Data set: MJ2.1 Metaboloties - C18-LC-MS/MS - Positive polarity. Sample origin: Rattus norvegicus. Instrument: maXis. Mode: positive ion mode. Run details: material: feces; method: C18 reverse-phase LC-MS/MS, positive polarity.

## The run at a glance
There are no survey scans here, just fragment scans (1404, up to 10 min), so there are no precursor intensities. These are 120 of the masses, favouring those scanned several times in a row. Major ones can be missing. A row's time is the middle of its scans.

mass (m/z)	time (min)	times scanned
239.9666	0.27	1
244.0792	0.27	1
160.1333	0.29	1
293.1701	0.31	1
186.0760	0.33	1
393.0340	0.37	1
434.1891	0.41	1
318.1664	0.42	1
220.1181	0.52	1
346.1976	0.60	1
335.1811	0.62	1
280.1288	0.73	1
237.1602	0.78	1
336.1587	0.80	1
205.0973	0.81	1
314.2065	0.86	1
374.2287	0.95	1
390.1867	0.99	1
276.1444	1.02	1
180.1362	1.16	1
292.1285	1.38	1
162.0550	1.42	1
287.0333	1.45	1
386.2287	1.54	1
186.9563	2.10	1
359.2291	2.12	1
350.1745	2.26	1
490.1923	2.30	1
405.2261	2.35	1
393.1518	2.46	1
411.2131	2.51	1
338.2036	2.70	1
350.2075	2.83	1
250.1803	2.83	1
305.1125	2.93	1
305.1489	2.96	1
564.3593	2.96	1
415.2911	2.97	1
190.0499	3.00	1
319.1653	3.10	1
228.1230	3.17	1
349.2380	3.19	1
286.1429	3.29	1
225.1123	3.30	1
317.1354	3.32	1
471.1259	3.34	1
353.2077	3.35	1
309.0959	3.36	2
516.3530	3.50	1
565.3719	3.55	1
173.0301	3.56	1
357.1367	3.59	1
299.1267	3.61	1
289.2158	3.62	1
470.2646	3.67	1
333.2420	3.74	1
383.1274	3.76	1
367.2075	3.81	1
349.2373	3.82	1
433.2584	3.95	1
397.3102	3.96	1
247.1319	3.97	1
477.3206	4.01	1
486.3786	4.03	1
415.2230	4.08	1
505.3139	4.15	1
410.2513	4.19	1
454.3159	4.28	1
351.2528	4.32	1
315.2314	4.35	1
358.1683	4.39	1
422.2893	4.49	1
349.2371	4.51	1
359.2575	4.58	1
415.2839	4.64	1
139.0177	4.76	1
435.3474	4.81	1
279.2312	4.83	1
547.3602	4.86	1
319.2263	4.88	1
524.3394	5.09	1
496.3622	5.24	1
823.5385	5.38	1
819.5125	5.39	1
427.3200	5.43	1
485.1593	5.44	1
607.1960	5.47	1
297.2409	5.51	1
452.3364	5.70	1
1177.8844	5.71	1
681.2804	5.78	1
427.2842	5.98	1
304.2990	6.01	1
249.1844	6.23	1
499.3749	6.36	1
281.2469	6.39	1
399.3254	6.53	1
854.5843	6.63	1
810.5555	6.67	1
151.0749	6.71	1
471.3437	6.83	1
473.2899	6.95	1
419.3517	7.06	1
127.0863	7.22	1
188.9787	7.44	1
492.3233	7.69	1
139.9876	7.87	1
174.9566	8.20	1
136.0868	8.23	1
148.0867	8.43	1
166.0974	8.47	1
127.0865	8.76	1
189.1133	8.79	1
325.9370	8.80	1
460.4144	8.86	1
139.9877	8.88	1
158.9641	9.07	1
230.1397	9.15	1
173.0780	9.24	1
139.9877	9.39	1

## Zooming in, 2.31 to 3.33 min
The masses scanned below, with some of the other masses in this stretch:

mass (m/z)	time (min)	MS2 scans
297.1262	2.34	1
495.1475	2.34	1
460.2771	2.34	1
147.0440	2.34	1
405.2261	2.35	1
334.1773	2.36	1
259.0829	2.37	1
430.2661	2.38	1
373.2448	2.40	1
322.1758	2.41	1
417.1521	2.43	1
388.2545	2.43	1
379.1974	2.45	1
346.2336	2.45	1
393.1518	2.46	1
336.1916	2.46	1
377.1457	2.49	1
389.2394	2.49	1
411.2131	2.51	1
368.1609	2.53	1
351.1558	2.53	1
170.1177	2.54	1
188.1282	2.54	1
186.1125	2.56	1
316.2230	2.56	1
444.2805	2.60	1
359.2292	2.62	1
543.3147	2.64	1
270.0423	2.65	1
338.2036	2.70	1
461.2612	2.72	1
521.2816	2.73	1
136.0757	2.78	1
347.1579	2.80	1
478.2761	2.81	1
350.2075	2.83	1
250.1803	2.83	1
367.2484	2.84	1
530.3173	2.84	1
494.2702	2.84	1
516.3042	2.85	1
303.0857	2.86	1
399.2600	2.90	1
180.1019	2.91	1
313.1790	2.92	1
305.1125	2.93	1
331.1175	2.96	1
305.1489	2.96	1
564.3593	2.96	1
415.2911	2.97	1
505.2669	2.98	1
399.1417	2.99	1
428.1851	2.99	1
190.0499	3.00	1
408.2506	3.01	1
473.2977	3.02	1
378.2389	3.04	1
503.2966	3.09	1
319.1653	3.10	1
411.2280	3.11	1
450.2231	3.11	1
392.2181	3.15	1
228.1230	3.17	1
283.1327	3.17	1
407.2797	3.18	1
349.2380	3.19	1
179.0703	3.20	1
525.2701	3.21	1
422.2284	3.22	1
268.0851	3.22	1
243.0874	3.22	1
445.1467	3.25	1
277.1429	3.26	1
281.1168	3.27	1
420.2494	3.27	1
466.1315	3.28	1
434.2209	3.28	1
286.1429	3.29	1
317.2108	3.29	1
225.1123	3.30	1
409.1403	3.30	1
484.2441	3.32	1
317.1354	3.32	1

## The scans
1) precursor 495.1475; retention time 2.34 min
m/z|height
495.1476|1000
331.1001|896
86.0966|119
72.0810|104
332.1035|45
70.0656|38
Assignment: Low-mass fragments fit 86.0966 C5H12N+, 72.0810 C4H10N+. Formula: undetermined. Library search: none.

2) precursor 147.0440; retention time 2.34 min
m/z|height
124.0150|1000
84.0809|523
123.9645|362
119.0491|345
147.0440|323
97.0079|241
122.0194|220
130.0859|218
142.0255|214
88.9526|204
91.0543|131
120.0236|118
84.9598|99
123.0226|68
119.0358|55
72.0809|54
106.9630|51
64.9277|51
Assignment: Losses from the precursor: CO to 119.0491. Low-mass fragments fit 91.0543 C7H7+, 84.0809 C5H10N+, 72.0809 C4H10N+. Formula: undetermined. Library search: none.

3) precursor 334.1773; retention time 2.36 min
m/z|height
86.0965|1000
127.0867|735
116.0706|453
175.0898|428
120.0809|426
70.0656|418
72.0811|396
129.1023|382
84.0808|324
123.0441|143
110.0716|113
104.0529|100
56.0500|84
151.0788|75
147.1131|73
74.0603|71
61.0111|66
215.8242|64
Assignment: Ion formula probably C14H28N3O4S+. Confidence 0.52.
Candidates for C14H27N3O4S [M+H]+, with the chance of each:
- Ala-Met-Ile, CCC(C)C(NC(=O)C(CCSC)NC(=O)C(C)N)C(=O)O: 41%
- something else: 59%
Annotated peaks:
- 56.0500: C3H6N+
- 61.0111: C2H5S+
- 70.0656: C4H8N+
- 72.0811: C4H10N+
- 74.0603: C3H8NO+
- 84.0808: C5H10N+
- 86.0965: C5H12N+
- 104.0529: C4H10NS+
- 110.0716: C5H8N3+
- 116.0706: C5H10NO2+
- 120.0809: C8H10N+
- 123.0441: C7H7O2+
- 127.0867: C6H11N2O+
- 129.1023: C6H13N2O+
- 147.1131: C6H15N2O2+ loss of C8H13NO2S
- 151.0788: C6H15O2S+ loss of C8H13N3O2
- 175.0898: C7H15N2OS+ loss of C7H13NO3

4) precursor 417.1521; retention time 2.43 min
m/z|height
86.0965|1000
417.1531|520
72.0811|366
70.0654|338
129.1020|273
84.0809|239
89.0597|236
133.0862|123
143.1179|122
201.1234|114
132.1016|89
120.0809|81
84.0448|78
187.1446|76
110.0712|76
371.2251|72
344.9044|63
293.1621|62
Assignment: Low-mass fragments fit 143.1179 C7H15N2O+, 133.0862 C6H13O3+, 120.0809 C8H10N+, 110.0712 C5H8N3+, 89.0597 C4H9O2+, 86.0965 C5H12N+, 84.0809 C5H10N+, 84.0448 C4H6NO+, 72.0811 C4H10N+, 70.0654 C4H8N+. Candidate ion formulas, none certain: C18H21N6O6+, score 0.11. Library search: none.

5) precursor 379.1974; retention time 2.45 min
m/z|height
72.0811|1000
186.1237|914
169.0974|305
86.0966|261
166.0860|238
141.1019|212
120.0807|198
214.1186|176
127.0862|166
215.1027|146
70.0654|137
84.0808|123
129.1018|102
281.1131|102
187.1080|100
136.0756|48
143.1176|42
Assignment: [M+H]+ of C18H26N4O5; a weak lead is Asn-Val-Phe, CC(C)C(NC(=O)C(N)CC(N)=O)C(=O)NC(Cc1ccccc1)C(=O)O or something close to it. Confidence 0.67. Likely class: Polypeptides.
Annotated peaks:
- 70.0654: C4H8N+
- 72.0811: C4H10N+
- 84.0808: C5H10N+
- 86.0966: C5H12N+
- 120.0807: C8H10N+
- 127.0862: C6H11N2O+
- 129.1018: C6H13N2O+
- 136.0756: C8H10NO+
- 141.1019: C7H13N2O+
- 143.1176: C7H15N2O+
- 166.0860: C9H12NO2+
- 169.0974: C8H13N2O2+
- 186.1237: C8H16N3O2+ loss of C10H11NO3
- 187.1080: C8H15N2O3+ loss of C10H12N2O2
- 214.1186: C9H16N3O3+ loss of C9H11NO2
- 215.1027: C9H15N2O4+ loss of C9H12N2O
- 281.1131: C13H17N2O5+ loss of C5H10N2

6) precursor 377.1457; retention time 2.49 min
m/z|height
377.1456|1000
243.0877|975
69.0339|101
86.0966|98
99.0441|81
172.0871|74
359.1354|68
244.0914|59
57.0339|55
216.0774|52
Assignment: Putatively Riboflavin (C17H20N4O6, [M+H]+): Cc1cc2nc3c(O)nc(=O)nc-3n(CC(O)C(O)C(O)CO)c2cc1C.
Annotated peaks:
- 57.0339: C3H5O+
- 69.0339: C4H5O+
- 99.0441: C5H7O2+
- 172.0871: C10H10N3+
- 216.0774: C11H10N3O2+ loss of C6H11NO4
- 243.0877: C12H11N4O2+ (*n1c2nc(=O)nc(O)c-2nc2cc(C)c(C)cc21)
- 359.1354: C17H19N4O5+ loss of H2O
- 377.1456: C17H21N4O6+ (precursor)

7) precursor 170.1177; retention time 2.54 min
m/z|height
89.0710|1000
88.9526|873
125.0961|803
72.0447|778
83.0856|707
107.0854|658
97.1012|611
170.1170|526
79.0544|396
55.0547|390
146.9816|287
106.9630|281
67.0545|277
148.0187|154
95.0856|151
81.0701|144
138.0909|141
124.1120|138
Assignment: The ion is C9H16NO2+. Confidence 0.98.
Annotated peaks:
- 55.0547: C4H7+ loss of C5H9NO2
- 67.0545: C5H7+ loss of C4H9NO2
- 72.0447: C3H6NO+ loss of C6H10O
- 79.0544: C6H7+ loss of C3H9NO2
- 81.0701: C6H9+ loss of C3H7NO2
- 83.0856: C6H11+ loss of C3H5NO2
- 95.0856: C7H11+ loss of C2H5NO2
- 97.1012: C7H13+ loss of C2H3NO2
- 107.0854: C8H11+ loss of CH5NO2
- 124.1120: C8H14N+ loss of CH2O2
- 125.0961: C8H13O+ loss of CH3NO
- 138.0909: C8H12NO+ loss of CH4O
- 170.1170: C9H16NO2+ (precursor)

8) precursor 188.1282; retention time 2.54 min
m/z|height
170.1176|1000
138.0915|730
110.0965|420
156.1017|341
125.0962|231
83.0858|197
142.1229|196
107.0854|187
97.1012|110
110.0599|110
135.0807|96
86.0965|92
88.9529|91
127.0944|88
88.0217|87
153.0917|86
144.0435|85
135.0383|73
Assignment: Ion C9H18NO3+, likely [M+H]+ of C9H17NO3; structure open. Confidence 0.89.
Annotated peaks:
- 83.0858: C6H11+ loss of C3H7NO3
- 86.0965: C5H12N+ loss of C4H6O3
- 97.1012: C7H13+ loss of C2H5NO3
- 107.0854: C8H11+
- 110.0599: C6H8NO+
- 110.0965: C7H12N+ loss of C2H6O3
- 125.0962: C8H13O+ loss of CH5NO2
- 135.0807: C9H11O+ loss of 2 H2O + NH3
- 138.0915: C8H12NO+
- 142.1229: C8H16NO+ loss of CH2O2
- 153.0917: C9H13O2+ loss of H2O + NH3
- 156.1017: C8H14NO2+ loss of CH4O
- 170.1176: C9H16NO2+ loss of H2O

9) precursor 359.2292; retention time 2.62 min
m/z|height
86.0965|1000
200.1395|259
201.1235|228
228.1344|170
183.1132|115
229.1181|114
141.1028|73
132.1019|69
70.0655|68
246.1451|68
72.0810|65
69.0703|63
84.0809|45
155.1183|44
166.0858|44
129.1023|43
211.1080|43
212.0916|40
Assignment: [M+H]+ of C16H30N4O5; a weak lead is Leu-Asn-Ile, CCC(C)C(NC(=O)C(CC(N)=O)NC(=O)C(N)CC(C)C)C(=O)O or something close to it. Confidence 0.52.
Candidates for C16H30N4O5 [M+H]+, with the chance of each:
- Leu-Asn-Ile, CCC(C)C(NC(=O)C(CC(N)=O)NC(=O)C(N)CC(C)C)C(=O)O: 17%
- Ile-Asn-Ile, CCC(C)C(N)C(=O)NC(CC(N)=O)C(=O)NC(C(=O)O)C(C)CC: 12%
- Ile-Asn-Leu, CCC(C)C(N)C(=O)NC(CC(N)=O)C(=O)NC(CC(C)C)C(=O)O: 7%
- Leu-Asn-Leu, CC(C)CC(N)C(=O)NC(CC(N)=O)C(=O)NC(CC(C)C)C(=O)O: 6%
- something else: 58%
Annotated peaks:
- 69.0703: C5H9+
- 70.0655: C4H8N+
- 72.0810: C4H10N+
- 84.0809: C5H10N+
- 86.0965: C5H12N+
- 129.1023: C6H13N2O+
- 132.1019: C6H14NO2+
- 141.1028: C7H13N2O+
- 155.1183: C8H15N2O+
- 166.0858: C9H12NO2+ loss of C7H19N3O3
- 183.1132: C9H15N2O2+ loss of C7H16N2O3
- 200.1395: C9H18N3O2+ loss of C7H13NO3
- 201.1235: C9H17N2O3+ loss of C7H14N2O2
- 211.1080: C10H15N2O3+ loss of C6H16N2O2
- 212.0916: C10H14NO4+ loss of C6H17N3O
- 228.1344: C10H18N3O3+ loss of C6H13NO2
- 229.1181: C10H17N2O4+ loss of C6H14N2O
- 246.1451: C10H20N3O4+ loss of C6H11NO

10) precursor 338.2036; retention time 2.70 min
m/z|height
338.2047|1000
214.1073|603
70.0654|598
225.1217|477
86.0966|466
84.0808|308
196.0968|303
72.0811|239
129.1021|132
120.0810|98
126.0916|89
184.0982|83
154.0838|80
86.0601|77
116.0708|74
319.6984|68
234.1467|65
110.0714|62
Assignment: Low-mass fragments fit 126.0916 C7H12NO+, 120.0810 C8H10N+, 116.0708 C5H10NO2+, 110.0714 C5H8N3+, 86.0966 C5H12N+, 86.0601 C4H8NO+, 84.0808 C5H10N+, 72.0811 C4H10N+, 70.0654 C4H8N+. Formula: undetermined. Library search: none.

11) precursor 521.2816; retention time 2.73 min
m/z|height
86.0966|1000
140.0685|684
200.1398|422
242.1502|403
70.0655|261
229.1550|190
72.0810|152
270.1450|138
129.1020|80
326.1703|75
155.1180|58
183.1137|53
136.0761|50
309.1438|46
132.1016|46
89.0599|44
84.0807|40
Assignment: Low-mass fragments fit 155.1180 C8H15N2O+, 86.0966 C5H12N+, 72.0810 C4H10N+, 70.0655 C4H8N+. Formula: undetermined. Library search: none.

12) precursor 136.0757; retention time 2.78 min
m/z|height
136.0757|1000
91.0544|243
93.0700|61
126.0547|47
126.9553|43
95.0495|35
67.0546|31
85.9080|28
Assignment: The ion is C8H10NO+. Confidence 1.00.
Annotated peaks:
- 67.0546: C5H7+ loss of C3H3NO
- 91.0544: C7H7+ loss of CH3NO
- 93.0700: C7H9+ loss of HNCO
- 95.0495: C6H7O+ loss of C2H3N
- 136.0757: C8H10NO+ (precursor)

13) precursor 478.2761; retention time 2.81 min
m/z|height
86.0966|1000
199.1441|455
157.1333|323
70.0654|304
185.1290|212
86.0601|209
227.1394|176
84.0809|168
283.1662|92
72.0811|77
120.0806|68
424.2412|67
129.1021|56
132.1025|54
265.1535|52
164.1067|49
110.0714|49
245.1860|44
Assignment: Low-mass fragments fit 132.1025 C6H14NO2+, 120.0806 C8H10N+, 86.0966 C5H12N+, 86.0601 C4H8NO+, 84.0809 C5H10N+, 72.0811 C4H10N+, 70.0654 C4H8N+. Candidate ion formulas, none certain: C21H40N3O9+, score 0.11. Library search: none.

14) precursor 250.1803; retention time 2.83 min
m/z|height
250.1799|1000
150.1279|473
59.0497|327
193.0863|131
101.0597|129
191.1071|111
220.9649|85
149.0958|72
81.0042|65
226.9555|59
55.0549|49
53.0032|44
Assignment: The ion is C15H24NO2+. Confidence 0.99.
Annotated peaks:
- 53.0032: C3HO+ loss of C12H23NO
- 55.0549: C4H7+ loss of C11H17NO2
- 59.0497: C3H7O+ loss of C12H17NO
- 101.0597: C5H9O2+ loss of C10H15N
- 149.0958: C10H13O+ loss of C5H11NO
- 150.1279: C10H16N+ loss of C5H8O2
- 191.1071: C12H15O2+ loss of C3H9N
- 250.1799: C15H24NO2+ (precursor)

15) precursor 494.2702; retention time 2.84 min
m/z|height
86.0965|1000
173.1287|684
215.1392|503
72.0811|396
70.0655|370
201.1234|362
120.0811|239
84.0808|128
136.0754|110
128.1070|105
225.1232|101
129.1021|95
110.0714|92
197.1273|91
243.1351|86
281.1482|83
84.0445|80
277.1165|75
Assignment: Ion formula probably C21H40N3O10+. Confidence 0.53.
Annotated peaks:
- 70.0655: C4H8N+
- 72.0811: C4H10N+
- 84.0445: C4H6NO+
- 84.0808: C5H10N+
- 86.0965: C5H12N+
- 110.0714: C5H8N3+
- 120.0811: C8H10N+
- 128.1070: C7H14NO+
- 129.1021: C6H13N2O+
- 136.0754: C8H10NO+
- 173.1287: C8H17N2O2+
- 201.1234: C9H17N2O3+
- 215.1392: C10H19N2O3+
- 225.1232: C11H17N2O3+
- 243.1351: C11H19N2O4+

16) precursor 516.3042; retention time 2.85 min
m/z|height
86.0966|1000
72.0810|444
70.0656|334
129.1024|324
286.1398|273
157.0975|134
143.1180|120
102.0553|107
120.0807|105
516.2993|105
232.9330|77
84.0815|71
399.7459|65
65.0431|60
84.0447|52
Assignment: Ion C23H42N5O8+, likely [M+H]+ of C23H41N5O8; structure open. Confidence 0.87.
Annotated peaks:
- 70.0656: C4H8N+
- 72.0810: C4H10N+
- 84.0447: C4H6NO+
- 84.0815: C5H10N+
- 86.0966: C5H12N+
- 102.0553: C4H8NO2+
- 120.0807: C8H10N+
- 129.1024: C6H13N2O+
- 143.1180: C7H15N2O+
- 157.0975: C7H13N2O2+
- 286.1398: C12H20N3O5+
- 516.2993: C23H42N5O8+ (precursor)

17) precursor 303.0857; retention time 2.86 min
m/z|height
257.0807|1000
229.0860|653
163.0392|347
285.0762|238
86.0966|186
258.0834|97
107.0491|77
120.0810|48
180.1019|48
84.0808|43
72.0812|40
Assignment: Losses from the precursor: H2O to 285.0762, CH2O2 to 257.0807, C2H2O3 to 229.0860. Low-mass fragments fit 107.0491 C7H7O+, 86.0966 C5H12N+. Candidate ion formulas, none certain: C11H16ClN4O4+, score 0.13. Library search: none.

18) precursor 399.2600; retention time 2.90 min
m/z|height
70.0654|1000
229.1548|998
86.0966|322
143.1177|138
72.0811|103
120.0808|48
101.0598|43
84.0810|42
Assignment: [M+H]+ of C19H34N4O5; a weak lead is CCC(C)C(NC(=O)C1CCCN1C(=O)C(NC(=O)C(C)N)C(C)C)C(=O)O or something close to it. Confidence 0.52.
Candidates for C19H34N4O5 [M+H]+, with the chance of each:
- CCC(C)C(NC(=O)C1CCCN1C(=O)C(NC(=O)C(C)N)C(C)C)C(=O)O: 36%
- CC(C)CC(NC(=O)C1CCCN1C(=O)C(NC(=O)C(C)N)C(C)C)C(=O)O (in silico): 3%
- something else: 61%
Annotated peaks:
- 70.0654: C4H8N+
- 72.0811: C4H10N+
- 84.0810: C5H10N+
- 86.0966: C5H12N+
- 101.0598: C5H9O2+
- 120.0808: C8H10N+
- 143.1177: C7H15N2O+
- 229.1548: C11H21N2O3+ loss of C8H14N2O2

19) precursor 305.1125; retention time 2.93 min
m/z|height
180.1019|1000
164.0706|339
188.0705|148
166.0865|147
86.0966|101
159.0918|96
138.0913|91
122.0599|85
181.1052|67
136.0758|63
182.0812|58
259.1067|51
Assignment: Tentatively 2-(3-carboxypropanoylamino)-3-indol-3-ylpropanoic acid, O=C(O)CCC(=O)NC(Cc1c[nH]c2ccccc12)C(=O)O (C15H16N2O5, [M+H]+). Confidence 0.52.
Candidates for C15H16N2O5 [M+H]+, with the chance of each:
- 2-(3-carboxypropanoylamino)-3-indol-3-ylpropanoic acid, O=C(O)CCC(=O)NC(Cc1c[nH]c2ccccc12)C(=O)O: 52%
- NC(Cc1c[nH]c2ccccc12)C(=O)OC(=O)CCC(=O)O: 4%
- something else: 44%
Annotated peaks:
- 86.0966: C5H12N+
- 122.0599: C7H8NO+ loss of C8H9NO4
- 136.0758: C8H10NO+ loss of C7H7NO4
- 138.0913: C8H12NO+ loss of C7H5NO4
- 159.0918: C10H11N2+ loss of C5H6O5
- 164.0706: C9H10NO2+ loss of C6H7NO3
- 166.0865: C9H12NO2+ loss of C6H5NO3
- 180.1019: C10H14NO2+ loss of C5H3NO3
- 182.0812: C9H12NO3+ loss of C6H5NO2
- 188.0705: C11H10NO2+ loss of C4H7NO3
- 259.1067: C14H15N2O3+ loss of CH2O2

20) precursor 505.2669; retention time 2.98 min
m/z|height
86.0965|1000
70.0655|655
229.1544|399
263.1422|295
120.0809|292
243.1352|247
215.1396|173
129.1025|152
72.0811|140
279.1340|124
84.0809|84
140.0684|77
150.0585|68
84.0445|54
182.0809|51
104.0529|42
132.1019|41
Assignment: Ion C25H37N4O7+, likely [M+H]+ of C25H36N4O7; structure open. Confidence 0.78.
Annotated peaks:
- 70.0655: C4H8N+
- 72.0811: C4H10N+
- 84.0445: C4H6NO+
- 84.0809: C5H10N+
- 86.0965: C5H12N+
- 120.0809: C8H10N+
- 129.1025: C6H13N2O+
- 132.1019: C6H14NO2+
- 182.0809: C9H12NO3+
- 215.1396: C10H19N2O3+
- 229.1544: C11H21N2O3+
- 243.1352: C11H19N2O4+
- 263.1422: C19H19O+
- 279.1340: C14H19N2O4+

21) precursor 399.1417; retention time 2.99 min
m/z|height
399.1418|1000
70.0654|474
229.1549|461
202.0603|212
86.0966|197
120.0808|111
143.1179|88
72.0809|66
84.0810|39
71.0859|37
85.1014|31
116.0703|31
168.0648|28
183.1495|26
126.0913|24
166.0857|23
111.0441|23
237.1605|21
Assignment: Low-mass fragments fit 143.1179 C7H15N2O+, 126.0913 C7H12NO+, 120.0808 C8H10N+, 116.0703 C5H10NO2+, 86.0966 C5H12N+, 85.1014 C6H13+, 84.0810 C5H10N+, 72.0809 C4H10N+, 71.0859 C5H11+, 70.0654 C4H8N+. Formula: undetermined. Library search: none.

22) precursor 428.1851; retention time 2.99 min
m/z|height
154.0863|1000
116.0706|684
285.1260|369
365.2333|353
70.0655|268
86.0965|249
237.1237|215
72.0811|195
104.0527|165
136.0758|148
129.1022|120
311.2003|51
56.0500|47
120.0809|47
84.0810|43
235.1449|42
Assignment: Low-mass fragments fit 154.0863 C8H12NO2+, 136.0758 C8H10NO+, 129.1022 C6H13N2O+, 116.0706 C5H10NO2+, 86.0965 C5H12N+, 72.0811 C4H10N+, 70.0655 C4H8N+. Candidate ion formulas, none certain: C19H30N3O6S+, score 0.46; C22H27ClN5O2+, score 0.14. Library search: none.

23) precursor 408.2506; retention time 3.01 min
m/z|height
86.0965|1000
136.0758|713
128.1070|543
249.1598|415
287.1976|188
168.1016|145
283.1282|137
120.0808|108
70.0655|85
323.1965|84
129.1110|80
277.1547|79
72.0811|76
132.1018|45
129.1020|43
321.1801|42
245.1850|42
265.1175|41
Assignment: [M+H]+ of C21H33N3O5; a weak lead is Tyr-Leu-Ile, CCC(C)C(NC(=O)C(CC(C)C)NC(=O)C(N)Cc1ccc(O)cc1)C(=O)O or something close to it. Confidence 0.51.
Annotated peaks:
- 70.0655: C4H8N+
- 72.0811: C4H10N+
- 86.0965: C5H12N+
- 120.0808: C8H10N+
- 128.1070: C7H14NO+
- 129.1020: C6H13N2O+
- 132.1018: C6H14NO2+
- 136.0758: C8H10NO+
- 168.1016: C9H14NO2+
- 245.1850: C12H25N2O3+ loss of C9H9NO2
- 249.1598: C14H21N2O2+ loss of C7H13NO3
- 265.1175: C13H17N2O4+ loss of C8H17NO
- 277.1547: C15H21N2O3+ loss of C6H13NO2
- 283.1282: C13H19N2O5+ loss of C8H15N
- 287.1976: C14H27N2O4+ loss of C7H7NO
- 321.1801: C17H25N2O4+ loss of C4H9NO
- 323.1965: C17H27N2O4+ loss of C4H7NO

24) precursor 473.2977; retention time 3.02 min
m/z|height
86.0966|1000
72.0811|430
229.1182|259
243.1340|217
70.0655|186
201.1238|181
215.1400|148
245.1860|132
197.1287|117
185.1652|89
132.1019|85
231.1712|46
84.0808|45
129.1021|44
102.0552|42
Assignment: Ion formula probably C22H41N4O7+. Confidence 0.76.
Annotated peaks:
- 70.0655: C4H8N+
- 72.0811: C4H10N+
- 84.0808: C5H10N+
- 86.0966: C5H12N+
- 102.0552: C4H8NO2+
- 129.1021: C6H13N2O+
- 132.1019: C6H14NO2+
- 185.1652: C10H21N2O+
- 197.1287: C10H17N2O2+
- 201.1238: C9H17N2O3+
- 215.1400: C10H19N2O3+
- 229.1182: C10H17N2O4+
- 231.1712: C11H23N2O3+
- 243.1340: C11H19N2O4+
- 245.1860: C12H25N2O3+

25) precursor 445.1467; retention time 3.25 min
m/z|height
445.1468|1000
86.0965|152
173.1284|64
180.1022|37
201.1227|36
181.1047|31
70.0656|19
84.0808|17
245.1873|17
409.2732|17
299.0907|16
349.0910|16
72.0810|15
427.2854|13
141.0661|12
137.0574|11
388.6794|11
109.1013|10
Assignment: Low-mass fragments fit 141.0661 C6H9N2O2+, 109.1013 C8H13+, 86.0965 C5H12N+, 84.0808 C5H10N+, 72.0810 C4H10N+, 70.0656 C4H8N+. Candidate ion formulas, none certain: C19H21N6O7+, score 0.16. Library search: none.

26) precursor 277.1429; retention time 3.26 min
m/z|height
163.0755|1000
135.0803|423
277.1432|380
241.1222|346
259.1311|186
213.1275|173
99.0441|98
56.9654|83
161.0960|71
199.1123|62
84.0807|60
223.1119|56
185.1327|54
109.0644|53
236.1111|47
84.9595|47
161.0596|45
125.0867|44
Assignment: The ion is C16H21O4+. Confidence 0.99.
Annotated peaks:
- 99.0441: C5H7O2+ loss of C11H14O2
- 109.0644: C7H9O+ loss of C9H12O3
- 135.0803: C9H11O+ loss of C7H10O3
- 161.0596: C10H9O2+ loss of C6H12O2
- 161.0960: C11H13O+ loss of C5H8O3
- 163.0755: C10H11O2+ loss of C6H10O2
- 185.1327: C14H17+ loss of C2H4O4
- 199.1123: C14H15O+ loss of C2H6O3
- 213.1275: C15H17O+ loss of CH2O2 + H2O
- 223.1119: C16H15O+ loss of 3 H2O
- 241.1222: C16H17O2+ loss of 2 H2O
- 277.1432: C16H21O4+ (precursor)

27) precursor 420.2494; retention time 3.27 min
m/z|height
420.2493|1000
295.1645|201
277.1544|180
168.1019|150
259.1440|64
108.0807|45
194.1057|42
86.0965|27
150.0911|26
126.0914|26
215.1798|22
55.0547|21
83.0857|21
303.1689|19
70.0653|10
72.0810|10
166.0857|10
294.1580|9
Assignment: Ion formula probably C22H34N3O5+. A better scan would help confirm this. Confidence 0.84.
Annotated peaks:
- 55.0547: C4H7+
- 70.0653: C4H8N+
- 72.0810: C4H10N+
- 83.0857: C6H11+
- 86.0965: C5H12N+
- 108.0807: C7H10N+
- 126.0914: C7H12NO+
- 150.0911: C9H12NO+
- 166.0857: C9H12NO2+
- 168.1019: C9H14NO2+
- 194.1057: C10H14N2O2+•
- 215.1798: C16H23+
- 259.1440: C15H19N2O2+ loss of C7H15NO3
- 277.1544: C15H21N2O3+ loss of C7H13NO2
- 295.1645: C15H23N2O4+ loss of C7H11NO
- 420.2493: C22H34N3O5+ (precursor)

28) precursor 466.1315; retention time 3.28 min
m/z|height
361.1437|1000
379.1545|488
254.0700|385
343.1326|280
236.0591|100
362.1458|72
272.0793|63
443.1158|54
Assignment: Candidate ion formulas, none certain: C17H28N3O8S2+, score 0.10. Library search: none.

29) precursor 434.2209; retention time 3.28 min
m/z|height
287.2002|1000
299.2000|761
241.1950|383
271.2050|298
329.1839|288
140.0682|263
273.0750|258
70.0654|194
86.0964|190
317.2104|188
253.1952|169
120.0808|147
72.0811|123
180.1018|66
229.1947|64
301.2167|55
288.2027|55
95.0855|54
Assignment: Low-mass fragments fit 120.0808 C8H10N+, 95.0855 C7H11+, 86.0964 C5H12N+, 72.0811 C4H10N+, 70.0654 C4H8N+. Formula: undetermined. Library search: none.

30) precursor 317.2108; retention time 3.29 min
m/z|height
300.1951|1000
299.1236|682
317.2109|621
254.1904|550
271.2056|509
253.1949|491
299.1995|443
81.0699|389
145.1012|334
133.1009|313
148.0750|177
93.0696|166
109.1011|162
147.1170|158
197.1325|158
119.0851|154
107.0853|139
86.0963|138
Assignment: Losses from the precursor: H2O to 299.1995, CH2O2 to 271.2056, CH2O2 + H2O to 253.1949. Low-mass fragments fit 147.1170 C11H15+, 145.1012 C11H13+, 133.1009 C10H13+, 119.0851 C9H11+, 109.1011 C8H13+, 107.0853 C8H11+, 93.0696 C7H9+, 86.0963 C5H12N+, 81.0699 C6H9+. Formula: undetermined. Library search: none.

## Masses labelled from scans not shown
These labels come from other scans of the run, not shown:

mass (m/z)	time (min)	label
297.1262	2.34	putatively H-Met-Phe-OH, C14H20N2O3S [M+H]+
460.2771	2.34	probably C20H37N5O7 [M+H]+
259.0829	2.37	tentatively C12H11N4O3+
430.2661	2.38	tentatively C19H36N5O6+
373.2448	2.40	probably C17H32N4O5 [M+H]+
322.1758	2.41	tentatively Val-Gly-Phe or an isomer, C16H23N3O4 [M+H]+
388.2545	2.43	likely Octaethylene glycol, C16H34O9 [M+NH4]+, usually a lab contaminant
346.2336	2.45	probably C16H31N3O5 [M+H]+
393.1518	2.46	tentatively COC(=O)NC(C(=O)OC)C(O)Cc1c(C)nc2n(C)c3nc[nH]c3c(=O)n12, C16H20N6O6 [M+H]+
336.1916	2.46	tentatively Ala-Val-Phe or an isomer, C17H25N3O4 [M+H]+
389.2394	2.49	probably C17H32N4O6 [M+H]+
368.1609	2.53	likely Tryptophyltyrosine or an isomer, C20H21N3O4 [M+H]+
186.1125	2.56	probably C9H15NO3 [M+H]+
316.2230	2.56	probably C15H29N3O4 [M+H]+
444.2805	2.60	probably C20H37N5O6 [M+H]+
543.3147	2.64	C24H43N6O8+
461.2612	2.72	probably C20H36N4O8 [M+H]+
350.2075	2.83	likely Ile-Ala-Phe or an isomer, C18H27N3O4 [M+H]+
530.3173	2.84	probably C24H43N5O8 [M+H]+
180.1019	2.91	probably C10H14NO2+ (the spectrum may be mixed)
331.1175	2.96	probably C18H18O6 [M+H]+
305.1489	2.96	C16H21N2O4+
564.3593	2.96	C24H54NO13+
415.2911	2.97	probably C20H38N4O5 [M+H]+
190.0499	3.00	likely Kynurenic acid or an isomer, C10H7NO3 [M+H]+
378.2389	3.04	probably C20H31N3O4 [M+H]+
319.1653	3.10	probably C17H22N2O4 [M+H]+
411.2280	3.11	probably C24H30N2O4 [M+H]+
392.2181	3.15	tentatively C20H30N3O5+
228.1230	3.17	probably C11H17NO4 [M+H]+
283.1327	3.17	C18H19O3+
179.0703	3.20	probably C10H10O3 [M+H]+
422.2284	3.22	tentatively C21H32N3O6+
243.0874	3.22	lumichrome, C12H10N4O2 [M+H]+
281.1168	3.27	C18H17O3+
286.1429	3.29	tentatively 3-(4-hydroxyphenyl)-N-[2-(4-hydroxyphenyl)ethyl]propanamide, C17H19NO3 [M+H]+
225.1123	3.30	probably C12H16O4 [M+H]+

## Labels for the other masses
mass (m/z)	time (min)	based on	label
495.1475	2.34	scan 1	unknown
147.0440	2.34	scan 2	unknown
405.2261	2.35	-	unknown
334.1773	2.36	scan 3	tentatively C14H28N3O4S+
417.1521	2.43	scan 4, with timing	probably [M+K]+ of the molecule that gives 379.1974 (tentatively Asn-Val-Phe or an isomer)
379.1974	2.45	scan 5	tentatively Asn-Val-Phe or an isomer, C18H26N4O5 [M+H]+
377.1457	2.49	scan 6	putatively Riboflavin, C17H20N4O6 [M+H]+
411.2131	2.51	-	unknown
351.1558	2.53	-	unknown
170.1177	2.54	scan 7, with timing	probably [M+H-H2O]+ of the molecule that gives 188.1282 (C9H17NO3)
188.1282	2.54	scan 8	probably C9H17NO3 [M+H]+
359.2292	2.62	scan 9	tentatively Leu-Asn-Ile or an isomer, C16H30N4O5 [M+H]+
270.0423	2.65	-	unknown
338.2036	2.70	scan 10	unknown
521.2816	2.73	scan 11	unknown
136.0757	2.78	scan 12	C8H10NO+
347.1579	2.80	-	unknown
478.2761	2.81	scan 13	unknown
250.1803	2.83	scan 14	C15H24NO2+
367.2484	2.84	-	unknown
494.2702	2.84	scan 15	tentatively C21H40N3O10+
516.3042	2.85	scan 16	probably C23H41N5O8 [M+H]+
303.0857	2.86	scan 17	unknown
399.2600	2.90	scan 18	tentatively CCC(C)C(NC(=O)C1CCCN1C(=O)C(NC(=O)C(C)N)C(C)C)C(=O)O or an isomer, C19H34N4O5 [M+H]+
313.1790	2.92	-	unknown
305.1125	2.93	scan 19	tentatively 2-(3-carboxypropanoylamino)-3-indol-3-ylpropanoic acid, C15H16N2O5 [M+H]+
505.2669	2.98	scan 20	probably C25H36N4O7 [M+H]+
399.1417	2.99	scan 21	unknown
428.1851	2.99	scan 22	unknown
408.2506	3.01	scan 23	tentatively Tyr-Leu-Ile or an isomer, C21H33N3O5 [M+H]+
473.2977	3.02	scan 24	tentatively C22H41N4O7+
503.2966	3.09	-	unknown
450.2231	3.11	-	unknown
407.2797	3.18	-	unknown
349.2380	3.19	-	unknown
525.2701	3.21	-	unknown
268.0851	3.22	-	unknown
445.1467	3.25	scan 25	unknown
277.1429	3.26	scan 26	C16H21O4+
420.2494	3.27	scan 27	tentatively C22H34N3O5+
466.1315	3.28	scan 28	unknown
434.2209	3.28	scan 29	unknown
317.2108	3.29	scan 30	unknown
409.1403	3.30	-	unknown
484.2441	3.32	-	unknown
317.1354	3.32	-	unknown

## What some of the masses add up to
- At 2.45 min, 2 masses probably come from one molecule, tentatively Asn-Val-Phe or an isomer (C18H26N4O5): 379.1974 [M+H]+ and 417.1521 [M+K]+.
- At 2.54 min, 2 masses probably come from one molecule, C9H17NO3: 188.1282 [M+H]+ and 170.1177 [M+H-H2O]+.